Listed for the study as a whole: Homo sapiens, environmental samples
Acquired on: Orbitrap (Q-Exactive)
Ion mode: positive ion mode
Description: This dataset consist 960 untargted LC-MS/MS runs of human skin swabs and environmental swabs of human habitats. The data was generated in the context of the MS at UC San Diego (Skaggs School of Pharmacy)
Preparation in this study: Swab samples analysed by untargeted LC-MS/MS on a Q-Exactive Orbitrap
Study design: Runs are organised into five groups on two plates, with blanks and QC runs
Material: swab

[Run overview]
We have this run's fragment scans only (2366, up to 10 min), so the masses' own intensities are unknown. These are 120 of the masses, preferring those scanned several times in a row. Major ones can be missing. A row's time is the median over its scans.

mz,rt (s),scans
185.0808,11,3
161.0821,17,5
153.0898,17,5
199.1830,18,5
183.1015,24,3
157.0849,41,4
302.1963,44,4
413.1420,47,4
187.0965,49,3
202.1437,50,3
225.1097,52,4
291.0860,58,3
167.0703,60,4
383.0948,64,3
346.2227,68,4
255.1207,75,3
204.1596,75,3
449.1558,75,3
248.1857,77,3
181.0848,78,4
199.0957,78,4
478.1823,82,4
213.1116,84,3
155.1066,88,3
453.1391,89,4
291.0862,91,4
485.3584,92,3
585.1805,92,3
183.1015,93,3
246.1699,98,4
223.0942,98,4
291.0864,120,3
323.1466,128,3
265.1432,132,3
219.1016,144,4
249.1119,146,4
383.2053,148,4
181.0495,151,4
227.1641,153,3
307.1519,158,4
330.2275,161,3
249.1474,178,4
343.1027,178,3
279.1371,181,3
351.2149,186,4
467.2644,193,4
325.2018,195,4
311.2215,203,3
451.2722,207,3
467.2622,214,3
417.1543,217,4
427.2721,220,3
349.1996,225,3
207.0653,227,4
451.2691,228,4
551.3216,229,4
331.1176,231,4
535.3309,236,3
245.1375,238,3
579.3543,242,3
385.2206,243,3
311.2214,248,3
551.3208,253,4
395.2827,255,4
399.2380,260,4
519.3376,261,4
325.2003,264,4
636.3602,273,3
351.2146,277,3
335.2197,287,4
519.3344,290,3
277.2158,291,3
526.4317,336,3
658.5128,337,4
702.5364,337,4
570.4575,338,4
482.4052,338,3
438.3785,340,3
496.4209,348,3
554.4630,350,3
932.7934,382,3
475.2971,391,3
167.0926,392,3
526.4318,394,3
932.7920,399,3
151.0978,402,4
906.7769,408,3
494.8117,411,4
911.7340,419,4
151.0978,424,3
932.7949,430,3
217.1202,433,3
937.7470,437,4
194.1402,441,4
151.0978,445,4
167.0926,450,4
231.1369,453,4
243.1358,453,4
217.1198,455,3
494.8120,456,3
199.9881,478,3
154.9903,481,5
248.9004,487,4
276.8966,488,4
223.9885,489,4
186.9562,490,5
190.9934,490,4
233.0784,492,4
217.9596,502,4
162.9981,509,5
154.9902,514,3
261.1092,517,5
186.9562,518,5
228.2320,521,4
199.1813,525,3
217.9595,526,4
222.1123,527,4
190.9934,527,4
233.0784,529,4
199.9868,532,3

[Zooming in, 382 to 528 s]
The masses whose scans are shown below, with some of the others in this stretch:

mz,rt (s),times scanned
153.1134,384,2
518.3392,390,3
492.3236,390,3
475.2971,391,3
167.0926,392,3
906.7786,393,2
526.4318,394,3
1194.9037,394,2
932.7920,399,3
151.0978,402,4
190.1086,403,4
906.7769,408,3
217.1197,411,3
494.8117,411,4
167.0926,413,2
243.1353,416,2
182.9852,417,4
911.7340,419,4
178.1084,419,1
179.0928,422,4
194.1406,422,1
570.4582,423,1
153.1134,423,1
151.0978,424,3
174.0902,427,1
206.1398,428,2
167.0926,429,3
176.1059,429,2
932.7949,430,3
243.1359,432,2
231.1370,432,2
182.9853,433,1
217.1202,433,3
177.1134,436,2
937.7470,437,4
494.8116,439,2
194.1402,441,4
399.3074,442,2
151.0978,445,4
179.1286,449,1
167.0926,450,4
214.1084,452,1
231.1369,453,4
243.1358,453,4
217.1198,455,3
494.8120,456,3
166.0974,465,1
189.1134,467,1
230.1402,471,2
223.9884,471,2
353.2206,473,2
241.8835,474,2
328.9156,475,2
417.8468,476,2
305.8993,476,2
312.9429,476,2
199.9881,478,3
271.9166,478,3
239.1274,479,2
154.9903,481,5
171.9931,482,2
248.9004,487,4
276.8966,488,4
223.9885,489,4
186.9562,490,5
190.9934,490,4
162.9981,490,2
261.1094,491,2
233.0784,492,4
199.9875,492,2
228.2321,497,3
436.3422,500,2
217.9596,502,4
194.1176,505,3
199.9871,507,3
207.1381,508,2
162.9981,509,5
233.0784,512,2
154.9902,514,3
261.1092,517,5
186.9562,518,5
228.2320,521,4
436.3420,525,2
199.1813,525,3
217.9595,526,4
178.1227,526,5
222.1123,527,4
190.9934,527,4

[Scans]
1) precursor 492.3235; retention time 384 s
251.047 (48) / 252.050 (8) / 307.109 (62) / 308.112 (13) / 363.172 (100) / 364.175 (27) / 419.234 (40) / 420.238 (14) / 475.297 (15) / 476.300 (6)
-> [M+NH4]+ of C28H43O4P; best candidate, uncertain: bis(2,4-ditert-butylphenyl) hydrogen phosphate, CC(C)(C)c1ccc(OP(=O)(O)Oc2ccc(C(C)(C)C)cc2C(C)(C)C)c(C(C)(C)C)c1. (p = 0.64). Likely class: Organic phosphoric acids and derivatives.
Candidates for C28H43O4P [M+NH4]+, with the chance of each:
  bis(2,4-ditert-butylphenyl) hydrogen phosphate, CC(C)(C)c1ccc(OP(=O)(O)Oc2ccc(C(C)(C)C)cc2C(C)(C)C)c(C(C)(C)C)c1 (0.64)
  bis(2,6-ditert-butylphenyl) hydrogen phosphate, CC(C)(C)c1cccc(C(C)(C)C)c1OP(=O)(O)Oc1c(C(C)(C)C)cccc1C(C)(C)C (0.04)
  bis(3,5-ditert-butylphenyl) hydrogen phosphate, CC(C)(C)c1cc(OP(=O)(O)Oc2cc(C(C)(C)C)cc(C(C)(C)C)c2)cc(C(C)(C)C)c1 (0.03)
  not listed (0.29)
Peaks:
  251.047: C12H12O4P+
  307.109: C16H20O4P+ (loss of C12H27N)
  363.172: C20H28O4P+ (loss of C8H19N)
  419.234: C24H36O4P+ (loss of C4H11N)
  475.297: C28H44O4P+ (loss of NH3)

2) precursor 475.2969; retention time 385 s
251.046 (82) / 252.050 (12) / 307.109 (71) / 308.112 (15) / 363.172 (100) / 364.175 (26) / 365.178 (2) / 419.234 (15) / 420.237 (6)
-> Elutes with scan 1, and the two masses fit one molecule, C28H43O4P, as [M+NH4]+ there and [M+H]+ here. So this ion is probably C28H44O4P+.
Peaks:
  251.046: C12H12O4P+
  307.109: C16H20O4P+ (loss of C12H24)
  363.172: C20H28O4P+ (loss of C8H16)
  419.234: C24H36O4P+ (loss of C4H8)

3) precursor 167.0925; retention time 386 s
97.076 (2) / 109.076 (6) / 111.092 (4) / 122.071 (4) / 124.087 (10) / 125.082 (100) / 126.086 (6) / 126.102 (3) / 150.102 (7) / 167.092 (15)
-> Likely formula C7H10N4O ([M+H]+, ion C7H11N4O+). (p = 0.95). Likely class: Organonitrogen compounds.
Candidates for C7H10N4O [M+H]+, with the chance of each:
  CC(=O)Nc1nc(C)nc(C)n1 (in silico) (0.06)
  CC(=O)Nc1nnc(C)c(C)n1 (in silico) (0.05)
  N-[6-(methylamino)pyrimidin-4-yl]acetamide, CNc1cc(NC(C)=O)ncn1 (0.04)
  not listed (0.85)
Peaks:
  109.076: C6H9N2+ (loss of CH2N2O)
  111.092: C6H11N2+ (loss of CN2O)
  124.087: C6H10N3+ (loss of HNCO)
  125.082: C5H9N4+ (loss of C2H2O)
  167.092: C7H11N4O+ (precursor)

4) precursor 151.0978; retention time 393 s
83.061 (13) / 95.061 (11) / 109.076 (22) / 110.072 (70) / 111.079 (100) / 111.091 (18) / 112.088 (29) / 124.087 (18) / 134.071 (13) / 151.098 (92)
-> Composition C7H11N4+; not identified further. (p = 0.99).
Peaks:
  83.061: C4H7N2+ (loss of C3H4N2)
  95.061: C5H7N2+ (loss of C2H4N2)
  109.076: C6H9N2+ (loss of CH2N2)
  110.072: C5H8N3+ (loss of C2H3N)
  111.091: C6H11N2+ (loss of CN2)
  112.088: C5H10N3+ (loss of C2HN)
  124.087: C6H10N3+ (loss of HCN)
  134.071: C7H8N3+ (loss of NH3)
  151.098: C7H11N4+ (precursor)

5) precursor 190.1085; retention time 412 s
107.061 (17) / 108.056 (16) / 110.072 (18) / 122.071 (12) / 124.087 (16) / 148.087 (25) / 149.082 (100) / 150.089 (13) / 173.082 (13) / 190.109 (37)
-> Composition C9H12N5+; not identified further. (p = 0.97).
Peaks:
  107.061: C6H7N2+ (loss of C3H5N3)
  108.056: C5H6N3+ (loss of C4H6N2)
  110.072: C5H8N3+ (loss of C4H4N2)
  122.071: C6H8N3+ (loss of C3H4N2)
  124.087: C6H10N3+ (loss of C3H2N2)
  148.087: C8H10N3+ (loss of CH2N2)
  149.082: C7H9N4+ (loss of C2H3N)
  173.082: C9H9N4+ (loss of NH3)
  190.109: C9H12N5+ (precursor)

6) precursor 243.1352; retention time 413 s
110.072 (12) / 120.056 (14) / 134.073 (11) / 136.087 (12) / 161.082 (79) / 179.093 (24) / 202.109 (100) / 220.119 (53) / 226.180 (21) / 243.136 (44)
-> Composition C12H15N6+; not identified further. This ion alone may not settle the call. (p = 0.97).
Peaks:
  110.072: C5H8N3+ (loss of C7H7N3)
  120.056: C6H6N3+ (loss of C6H9N3)
  136.087: C7H10N3+ (loss of C5H5N3)
  161.082: C8H9N4+ (loss of C4H6N2)
  202.109: C10H12N5+ (loss of C2H3N)
  243.136: C12H15N6+ (precursor)

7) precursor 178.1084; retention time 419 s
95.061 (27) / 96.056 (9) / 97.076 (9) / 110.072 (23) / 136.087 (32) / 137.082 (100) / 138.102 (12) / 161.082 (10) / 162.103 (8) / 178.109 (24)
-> Composition C8H12N5+; not identified further. (p = 1.00).
Peaks:
  95.061: C5H7N2+ (loss of C3H5N3)
  96.056: C4H6N3+ (loss of C4H6N2)
  97.076: C5H9N2+ (loss of C3H3N3)
  110.072: C5H8N3+ (loss of C3H4N2)
  136.087: C7H10N3+ (loss of CH2N2)
  137.082: C6H9N4+ (loss of C2H3N)
  138.102: C7H12N3+ (loss of CN2)
  161.082: C8H9N4+ (loss of NH3)
  178.109: C8H12N5+ (precursor)

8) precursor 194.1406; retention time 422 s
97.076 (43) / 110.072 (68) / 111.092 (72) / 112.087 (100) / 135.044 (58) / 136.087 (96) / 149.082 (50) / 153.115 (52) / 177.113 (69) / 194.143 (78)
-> Mass differences fit NH3 to 177.113, C2H7N to 149.082. Formula candidates: C9H16N5+ 0.79. If C9H16N5+: peaks explained: 149.082 C7H9N4+, 136.087 C7H10N3+, 112.087 C5H10N3+, 111.092 C6H11N2+, 110.072 C5H8N3+, 97.076 C5H9N2+. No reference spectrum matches.

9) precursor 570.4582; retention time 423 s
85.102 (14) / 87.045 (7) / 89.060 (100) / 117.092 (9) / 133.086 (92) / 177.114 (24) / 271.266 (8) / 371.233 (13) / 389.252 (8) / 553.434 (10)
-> Composition C29H64NO9+; not identified further. (p = 0.97). Likely class: Organooxygen compounds.
Peaks:
  89.060: C4H9O2+
  117.092: C6H13O2+
  133.086: C6H13O3+
  177.114: C11H15NO+•
  553.434: C29H61O9+ (loss of NH3)

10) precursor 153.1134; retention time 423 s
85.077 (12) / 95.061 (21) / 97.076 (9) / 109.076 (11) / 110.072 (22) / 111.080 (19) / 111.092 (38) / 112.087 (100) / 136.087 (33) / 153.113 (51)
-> Composition C7H13N4+; not identified further. (p = 1.00).
Peaks:
  85.077: C4H9N2+ (loss of C3H4N2)
  95.061: C5H7N2+ (loss of C2H6N2)
  97.076: C5H9N2+ (loss of C2H4N2)
  109.076: C6H9N2+ (loss of CH4N2)
  110.072: C5H8N3+ (loss of C2H5N)
  111.092: C6H11N2+ (loss of CH2N2)
  112.087: C5H10N3+ (loss of C2H3N)
  136.087: C7H10N3+ (loss of NH3)
  153.113: C7H13N4+ (precursor)

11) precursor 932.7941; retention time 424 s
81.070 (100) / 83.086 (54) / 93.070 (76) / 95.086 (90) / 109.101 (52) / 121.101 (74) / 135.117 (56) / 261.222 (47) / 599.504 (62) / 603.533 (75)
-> Ion formula probably C57H106NO8+.
Peaks:
  81.070: C6H9+
  83.086: C6H11+
  93.070: C7H9+
  95.086: C7H11+
  109.101: C8H13+
  135.117: C10H15+
  261.222: C18H29O+
  599.504: C39H67O4+
  603.533: C39H71O4+

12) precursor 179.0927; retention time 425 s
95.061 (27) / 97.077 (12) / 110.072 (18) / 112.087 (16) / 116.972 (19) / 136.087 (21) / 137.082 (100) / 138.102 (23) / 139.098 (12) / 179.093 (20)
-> Likely formula C8H10N4O ([M+H]+, ion C8H11N4O+). (p = 0.83).
Peaks:
  95.061: C5H7N2+ (loss of C3H4N2O)
  97.077: C5H9N2+ (loss of C3H2N2O)
  110.072: C5H8N3+ (loss of C3H3NO)
  112.087: C5H10N3+ (loss of C3HNO)
  136.087: C7H10N3+ (loss of HNCO)
  137.082: C6H9N4+ (loss of C2H2O)
  179.093: C8H11N4O+ (precursor)

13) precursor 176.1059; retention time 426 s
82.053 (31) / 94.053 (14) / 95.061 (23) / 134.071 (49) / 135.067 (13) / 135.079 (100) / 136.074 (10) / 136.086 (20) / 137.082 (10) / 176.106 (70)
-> Ion formula probably C11H14NO+. A better scan would help confirm this.

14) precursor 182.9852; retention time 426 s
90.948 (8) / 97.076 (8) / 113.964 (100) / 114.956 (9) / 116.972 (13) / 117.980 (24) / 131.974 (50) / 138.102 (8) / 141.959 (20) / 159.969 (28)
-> Reads as inorganic or metal-containing ion. (p = 0.80)

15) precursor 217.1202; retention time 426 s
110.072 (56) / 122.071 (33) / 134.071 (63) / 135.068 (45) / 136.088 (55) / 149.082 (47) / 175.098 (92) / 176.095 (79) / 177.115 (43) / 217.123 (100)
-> Small ions: 134.071 C7H8N3+. No confident formula. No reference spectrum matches.

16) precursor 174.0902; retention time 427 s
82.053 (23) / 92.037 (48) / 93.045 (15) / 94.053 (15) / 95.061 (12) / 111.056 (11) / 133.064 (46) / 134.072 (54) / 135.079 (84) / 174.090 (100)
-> No confident formula. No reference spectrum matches.

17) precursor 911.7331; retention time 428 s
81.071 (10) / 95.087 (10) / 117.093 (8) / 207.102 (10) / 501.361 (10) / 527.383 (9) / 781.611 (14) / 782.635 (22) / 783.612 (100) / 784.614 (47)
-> Ion formula probably C55H100NaO8+.
Peaks:
  207.102: C12H15O3+
  783.612: C47H84NaO7+ (loss of C8H16O)

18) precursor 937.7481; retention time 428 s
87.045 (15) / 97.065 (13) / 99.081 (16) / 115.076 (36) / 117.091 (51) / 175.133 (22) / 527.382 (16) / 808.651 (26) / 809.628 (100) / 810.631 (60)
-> Ion formula probably C57H102NaO8+.
Peaks:
  87.045: C4H7O2+
  97.065: C6H9O+
  99.081: C6H11O+
  115.076: C6H11O2+
  117.091: C6H13O2+
  175.133: C9H19O3+
  809.628: C49H86NaO7+ (loss of C8H16O)
  810.631: C49H87NaO7+•

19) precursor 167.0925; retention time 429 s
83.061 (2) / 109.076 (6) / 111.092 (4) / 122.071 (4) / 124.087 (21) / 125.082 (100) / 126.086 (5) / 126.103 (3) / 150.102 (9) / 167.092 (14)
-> Likely formula C7H10N4O ([M+H]+, ion C7H11N4O+). (p = 0.95). Likely class: Organonitrogen compounds.
Candidates for C7H10N4O [M+H]+, with the chance of each:
  CC(=O)Nc1nc(C)nc(C)n1 (in silico) (0.06)
  CC(=O)Nc1nnc(C)c(C)n1 (in silico) (0.05)
  N-[6-(methylamino)pyrimidin-4-yl]acetamide, CNc1cc(NC(C)=O)ncn1 (0.04)
  not listed (0.85)
Peaks:
  109.076: C6H9N2+ (loss of CH2N2O)
  111.092: C6H11N2+ (loss of CN2O)
  122.071: C6H8N3+ (loss of CH3NO)
  124.087: C6H10N3+ (loss of HNCO)
  125.082: C5H9N4+ (loss of C2H2O)
  167.092: C7H11N4O+ (precursor)

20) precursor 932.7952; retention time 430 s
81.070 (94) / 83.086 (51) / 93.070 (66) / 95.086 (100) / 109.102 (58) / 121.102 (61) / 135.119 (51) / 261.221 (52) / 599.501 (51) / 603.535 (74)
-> Ion formula probably C57H106NO8+. (p = 0.79).
Peaks:
  81.070: C6H9+
  83.086: C6H11+
  93.070: C7H9+
  95.086: C7H11+
  109.102: C8H13+
  261.221: C18H29O+
  599.501: C39H67O4+
  603.535: C39H71O4+

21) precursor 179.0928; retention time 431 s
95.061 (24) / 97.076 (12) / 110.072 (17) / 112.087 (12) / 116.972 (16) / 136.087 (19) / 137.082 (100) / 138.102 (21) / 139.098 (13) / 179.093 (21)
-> Likely formula C8H10N4O ([M+H]+, ion C8H11N4O+). (p = 0.83).
Peaks:
  95.061: C5H7N2+ (loss of C3H4N2O)
  97.076: C5H9N2+ (loss of C3H2N2O)
  110.072: C5H8N3+ (loss of C3H3NO)
  112.087: C5H10N3+ (loss of C3HNO)
  136.087: C7H10N3+ (loss of HNCO)
  137.082: C6H9N4+ (loss of C2H2O)
  179.093: C8H11N4O+ (precursor)

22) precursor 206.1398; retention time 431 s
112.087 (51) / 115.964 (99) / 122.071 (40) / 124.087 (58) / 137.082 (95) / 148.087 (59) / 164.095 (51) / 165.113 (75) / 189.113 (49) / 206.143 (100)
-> Mass differences fit NH3 to 189.113. Small ions: 148.087 C8H10N3+. No confident formula. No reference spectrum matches.

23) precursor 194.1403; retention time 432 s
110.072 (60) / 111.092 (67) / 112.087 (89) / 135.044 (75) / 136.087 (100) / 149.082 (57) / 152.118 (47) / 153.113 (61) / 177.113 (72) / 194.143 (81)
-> Mass differences fit NH3 to 177.113, C2H7N to 149.082. Small ions: 153.113 C7H13N4+, 152.118 C8H14N3+, 136.087 C7H10N3+, 111.092 C6H11N2+. No confident formula. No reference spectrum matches.

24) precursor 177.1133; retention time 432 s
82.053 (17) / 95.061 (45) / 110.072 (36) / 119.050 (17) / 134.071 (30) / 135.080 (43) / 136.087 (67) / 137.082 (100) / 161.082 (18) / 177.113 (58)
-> Composition C9H13N4+; not identified further. (p = 0.99).
Peaks:
  95.061: C5H7N2+ (loss of C4H6N2)
  110.072: C5H8N3+ (loss of C4H5N)
  134.071: C7H8N3+ (loss of C2H5N)
  136.087: C7H10N3+ (loss of C2H3N)
  137.082: C6H9N4+ (loss of C3H4)
  161.082: C8H9N4+ (loss of CH4)
  177.113: C9H13N4+ (precursor)

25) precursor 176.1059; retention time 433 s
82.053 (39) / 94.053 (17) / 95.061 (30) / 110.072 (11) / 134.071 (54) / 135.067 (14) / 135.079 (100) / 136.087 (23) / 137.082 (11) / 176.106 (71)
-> Ion formula probably C11H14NO+. A better scan would help confirm this.

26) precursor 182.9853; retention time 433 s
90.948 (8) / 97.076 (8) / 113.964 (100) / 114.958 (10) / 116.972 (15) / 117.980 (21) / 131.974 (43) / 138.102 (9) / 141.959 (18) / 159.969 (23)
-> Reads as inorganic or metal-containing ion. (p = 0.80)

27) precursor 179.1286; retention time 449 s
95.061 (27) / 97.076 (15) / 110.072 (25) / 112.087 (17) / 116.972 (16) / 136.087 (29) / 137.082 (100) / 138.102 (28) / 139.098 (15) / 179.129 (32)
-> Composition C9H15N4+; not identified further. (p = 1.00).
Peaks:
  95.061: C5H7N2+ (loss of C4H8N2)
  97.076: C5H9N2+ (loss of C4H6N2)
  110.072: C5H8N3+ (loss of C4H7N)
  112.087: C5H10N3+ (loss of C4H5N)
  136.087: C7H10N3+ (loss of C2H5N)
  137.082: C6H9N4+ (loss of C3H6)
  138.102: C7H12N3+ (loss of C2H3N)
  139.098: C6H11N4+ (loss of C3H4)
  179.129: C9H15N4+ (precursor)

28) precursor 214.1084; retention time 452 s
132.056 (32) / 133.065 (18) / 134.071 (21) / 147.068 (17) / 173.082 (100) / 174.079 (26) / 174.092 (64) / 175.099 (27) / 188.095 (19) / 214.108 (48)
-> Composition C11H12N5+; not identified further. (p = 0.96).
Peaks:
  132.056: C7H6N3+ (loss of C4H6N2)
  134.071: C7H8N3+ (loss of C4H4N2)
  173.082: C9H9N4+ (loss of C2H3N)
  214.108: C11H12N5+ (precursor)

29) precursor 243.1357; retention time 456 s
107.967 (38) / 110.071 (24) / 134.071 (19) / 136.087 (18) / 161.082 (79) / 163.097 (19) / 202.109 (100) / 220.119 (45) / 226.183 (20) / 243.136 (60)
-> Composition C12H15N6+; not identified further. This ion alone may not settle the call. (p = 0.97).
Peaks:
  110.071: C5H8N3+ (loss of C7H7N3)
  134.071: C7H8N3+ (loss of C5H7N3)
  136.087: C7H10N3+ (loss of C5H5N3)
  161.082: C8H9N4+ (loss of C4H6N2)
  163.097: C8H11N4+ (loss of C4H4N2)
  202.109: C10H12N5+ (loss of C2H3N)
  243.136: C12H15N6+ (precursor)

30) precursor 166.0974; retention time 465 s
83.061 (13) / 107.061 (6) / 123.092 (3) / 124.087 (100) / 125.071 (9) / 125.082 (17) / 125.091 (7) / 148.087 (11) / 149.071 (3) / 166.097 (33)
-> Composition C8H12N3O+; not identified further. (p = 0.99).
Peaks:
  83.061: C4H7N2+ (loss of C4H5NO)
  107.061: C6H7N2+ (loss of C2H5NO)
  124.087: C6H10N3+ (loss of C2H2O)
  125.071: C6H9N2O+ (loss of C2H3N)
  148.087: C8H10N3+ (loss of H2O)
  166.097: C8H12N3O+ (precursor)

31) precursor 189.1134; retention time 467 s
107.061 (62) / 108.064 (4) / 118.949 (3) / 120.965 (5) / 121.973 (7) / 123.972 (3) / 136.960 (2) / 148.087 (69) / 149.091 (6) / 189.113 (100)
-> Composition C10H13N4+; not identified further. (p = 1.00).
Peaks:
  107.061: C6H7N2+ (loss of C4H6N2)
  148.087: C8H10N3+ (loss of C2H3N)
  189.113: C10H13N4+ (precursor)

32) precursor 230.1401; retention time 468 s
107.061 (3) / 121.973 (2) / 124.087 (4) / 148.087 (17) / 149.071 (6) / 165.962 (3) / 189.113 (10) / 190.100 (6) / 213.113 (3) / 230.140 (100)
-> Composition C12H16N5+; not identified further. (p = 0.94).
Peaks:
  107.061: C6H7N2+ (loss of C6H9N3)
  124.087: C6H10N3+ (loss of C6H6N2)
  148.087: C8H10N3+ (loss of C4H6N2)
  189.113: C10H13N4+ (loss of C2H3N)
  213.113: C12H13N4+ (loss of NH3)
  230.140: C12H16N5+ (precursor)

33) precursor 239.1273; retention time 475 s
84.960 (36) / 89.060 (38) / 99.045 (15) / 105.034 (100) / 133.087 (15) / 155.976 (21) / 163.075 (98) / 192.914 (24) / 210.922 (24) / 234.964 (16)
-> Likely formula C13H18O4 ([M+H]+, ion C13H19O4+). (p = 0.92). Likely class: Benzene and substituted derivatives.
Peaks:
  89.060: C4H9O2+ (loss of C9H10O2)
  105.034: C7H5O+ (loss of C6H14O3)
  163.075: C10H11O2+ (loss of C3H8O2)

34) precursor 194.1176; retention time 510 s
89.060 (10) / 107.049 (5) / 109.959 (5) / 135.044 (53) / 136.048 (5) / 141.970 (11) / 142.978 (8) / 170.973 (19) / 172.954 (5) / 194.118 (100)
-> Composition C11H16NO2+; not identified further. (p = 0.90).
Peaks:
  107.049: C7H7O+ (loss of C4H9NO)
  135.044: C8H7O2+ (loss of C3H9N)
  194.118: C11H16NO2+ (precursor)

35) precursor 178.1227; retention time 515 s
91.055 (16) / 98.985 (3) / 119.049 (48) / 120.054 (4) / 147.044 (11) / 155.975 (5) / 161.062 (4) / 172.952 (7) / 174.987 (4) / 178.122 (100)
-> Composition C11H16NO+; not identified further. (p = 1.00).
Peaks:
  91.055: C7H7+ (loss of C4H9NO)
  119.049: C8H7O+ (loss of C3H9N)
  178.122: C11H16NO+ (precursor)

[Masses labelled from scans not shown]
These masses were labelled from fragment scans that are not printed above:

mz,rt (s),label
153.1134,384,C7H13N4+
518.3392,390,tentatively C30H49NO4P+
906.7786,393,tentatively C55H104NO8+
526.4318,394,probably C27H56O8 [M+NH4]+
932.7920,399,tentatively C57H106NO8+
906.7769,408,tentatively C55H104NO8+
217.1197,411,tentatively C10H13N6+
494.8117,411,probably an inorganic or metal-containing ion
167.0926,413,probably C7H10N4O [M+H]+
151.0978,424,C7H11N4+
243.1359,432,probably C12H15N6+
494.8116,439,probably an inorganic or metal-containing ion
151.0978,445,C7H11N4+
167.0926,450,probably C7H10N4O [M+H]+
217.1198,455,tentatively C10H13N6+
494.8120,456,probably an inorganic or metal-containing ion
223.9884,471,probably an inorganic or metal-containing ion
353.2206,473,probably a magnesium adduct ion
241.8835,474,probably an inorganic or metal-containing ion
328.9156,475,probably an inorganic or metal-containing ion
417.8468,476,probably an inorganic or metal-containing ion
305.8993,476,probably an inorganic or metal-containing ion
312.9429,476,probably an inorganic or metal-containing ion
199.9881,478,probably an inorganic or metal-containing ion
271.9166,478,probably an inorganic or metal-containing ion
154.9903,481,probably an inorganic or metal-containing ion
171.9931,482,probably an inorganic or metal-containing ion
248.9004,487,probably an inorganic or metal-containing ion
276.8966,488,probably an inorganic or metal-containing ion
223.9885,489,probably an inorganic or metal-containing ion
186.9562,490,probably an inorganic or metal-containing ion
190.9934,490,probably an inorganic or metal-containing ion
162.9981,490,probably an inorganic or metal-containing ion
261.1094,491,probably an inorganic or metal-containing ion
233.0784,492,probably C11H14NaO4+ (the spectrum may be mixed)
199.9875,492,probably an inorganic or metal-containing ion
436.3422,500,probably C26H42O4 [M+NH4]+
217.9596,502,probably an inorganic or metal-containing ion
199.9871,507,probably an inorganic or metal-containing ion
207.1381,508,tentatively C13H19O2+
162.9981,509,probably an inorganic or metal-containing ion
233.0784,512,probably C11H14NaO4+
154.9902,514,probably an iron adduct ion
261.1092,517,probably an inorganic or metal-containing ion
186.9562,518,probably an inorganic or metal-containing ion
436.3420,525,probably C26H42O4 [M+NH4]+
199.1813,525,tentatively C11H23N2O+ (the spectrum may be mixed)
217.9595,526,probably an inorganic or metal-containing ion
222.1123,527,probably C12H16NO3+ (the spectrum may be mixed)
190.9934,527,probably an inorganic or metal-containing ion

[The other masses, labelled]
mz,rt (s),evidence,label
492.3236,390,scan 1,"tentatively bis(2,4-ditert-butylphenyl) hydrogen phosphate, C28H43O4P [M+NH4]+, usually a lab contaminant"
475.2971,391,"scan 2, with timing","probably [M+H]+ of the molecule that gives 492.3236 (C28H43O4P), usually a lab contaminant"
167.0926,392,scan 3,probably C7H10N4O [M+H]+
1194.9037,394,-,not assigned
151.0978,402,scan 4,C7H11N4+
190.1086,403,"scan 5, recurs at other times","C9H12N5+ (perhaps background, or a peak's tail)"
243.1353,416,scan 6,probably C12H15N6+
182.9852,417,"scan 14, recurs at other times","probably an inorganic or metal-containing ion (perhaps background, or a peak's tail)"
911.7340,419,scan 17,tentatively C55H100NaO8+
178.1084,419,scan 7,C8H12N5+
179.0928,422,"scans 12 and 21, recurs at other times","probably C8H10N4O [M+H]+ (perhaps background, or a peak's tail)"
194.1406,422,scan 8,not assigned
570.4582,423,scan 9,C29H64NO9+
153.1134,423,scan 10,C7H13N4+
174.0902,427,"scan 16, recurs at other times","not assigned (perhaps background, or a peak's tail)"
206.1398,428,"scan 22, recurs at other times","not assigned (perhaps background, or a peak's tail)"
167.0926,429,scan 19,probably C7H10N4O [M+H]+
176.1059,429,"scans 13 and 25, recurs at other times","tentatively C11H14NO+ (perhaps background, or a peak's tail)"
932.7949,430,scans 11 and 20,tentatively C57H106NO8+
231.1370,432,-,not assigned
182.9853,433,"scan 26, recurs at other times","probably an inorganic or metal-containing ion (perhaps background, or a peak's tail)"
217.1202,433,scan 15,not assigned
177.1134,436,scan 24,C9H13N4+
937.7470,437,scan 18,tentatively C57H102NaO8+
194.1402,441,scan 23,not assigned
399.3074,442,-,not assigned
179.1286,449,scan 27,C9H15N4+
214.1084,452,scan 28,C11H12N5+
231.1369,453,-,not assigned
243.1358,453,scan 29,probably C12H15N6+
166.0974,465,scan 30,C8H12N3O+
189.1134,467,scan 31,C10H13N4+
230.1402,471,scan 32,C12H16N5+
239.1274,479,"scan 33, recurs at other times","probably C13H18O4 [M+H]+ (perhaps background, or a peak's tail)"
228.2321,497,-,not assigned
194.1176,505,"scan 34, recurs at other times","C11H16NO2+ (perhaps background, or a peak's tail)"
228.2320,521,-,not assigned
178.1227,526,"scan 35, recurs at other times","C11H16NO+ (perhaps background, or a peak's tail)"

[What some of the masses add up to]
- At 390 s, 2 masses probably come from one molecule, tentatively bis(2,4-ditert-butylphenyl) hydrogen phosphate (C28H43O4P), usually a lab contaminant: 492.3236 [M+NH4]+ and 475.2971 [M+H]+.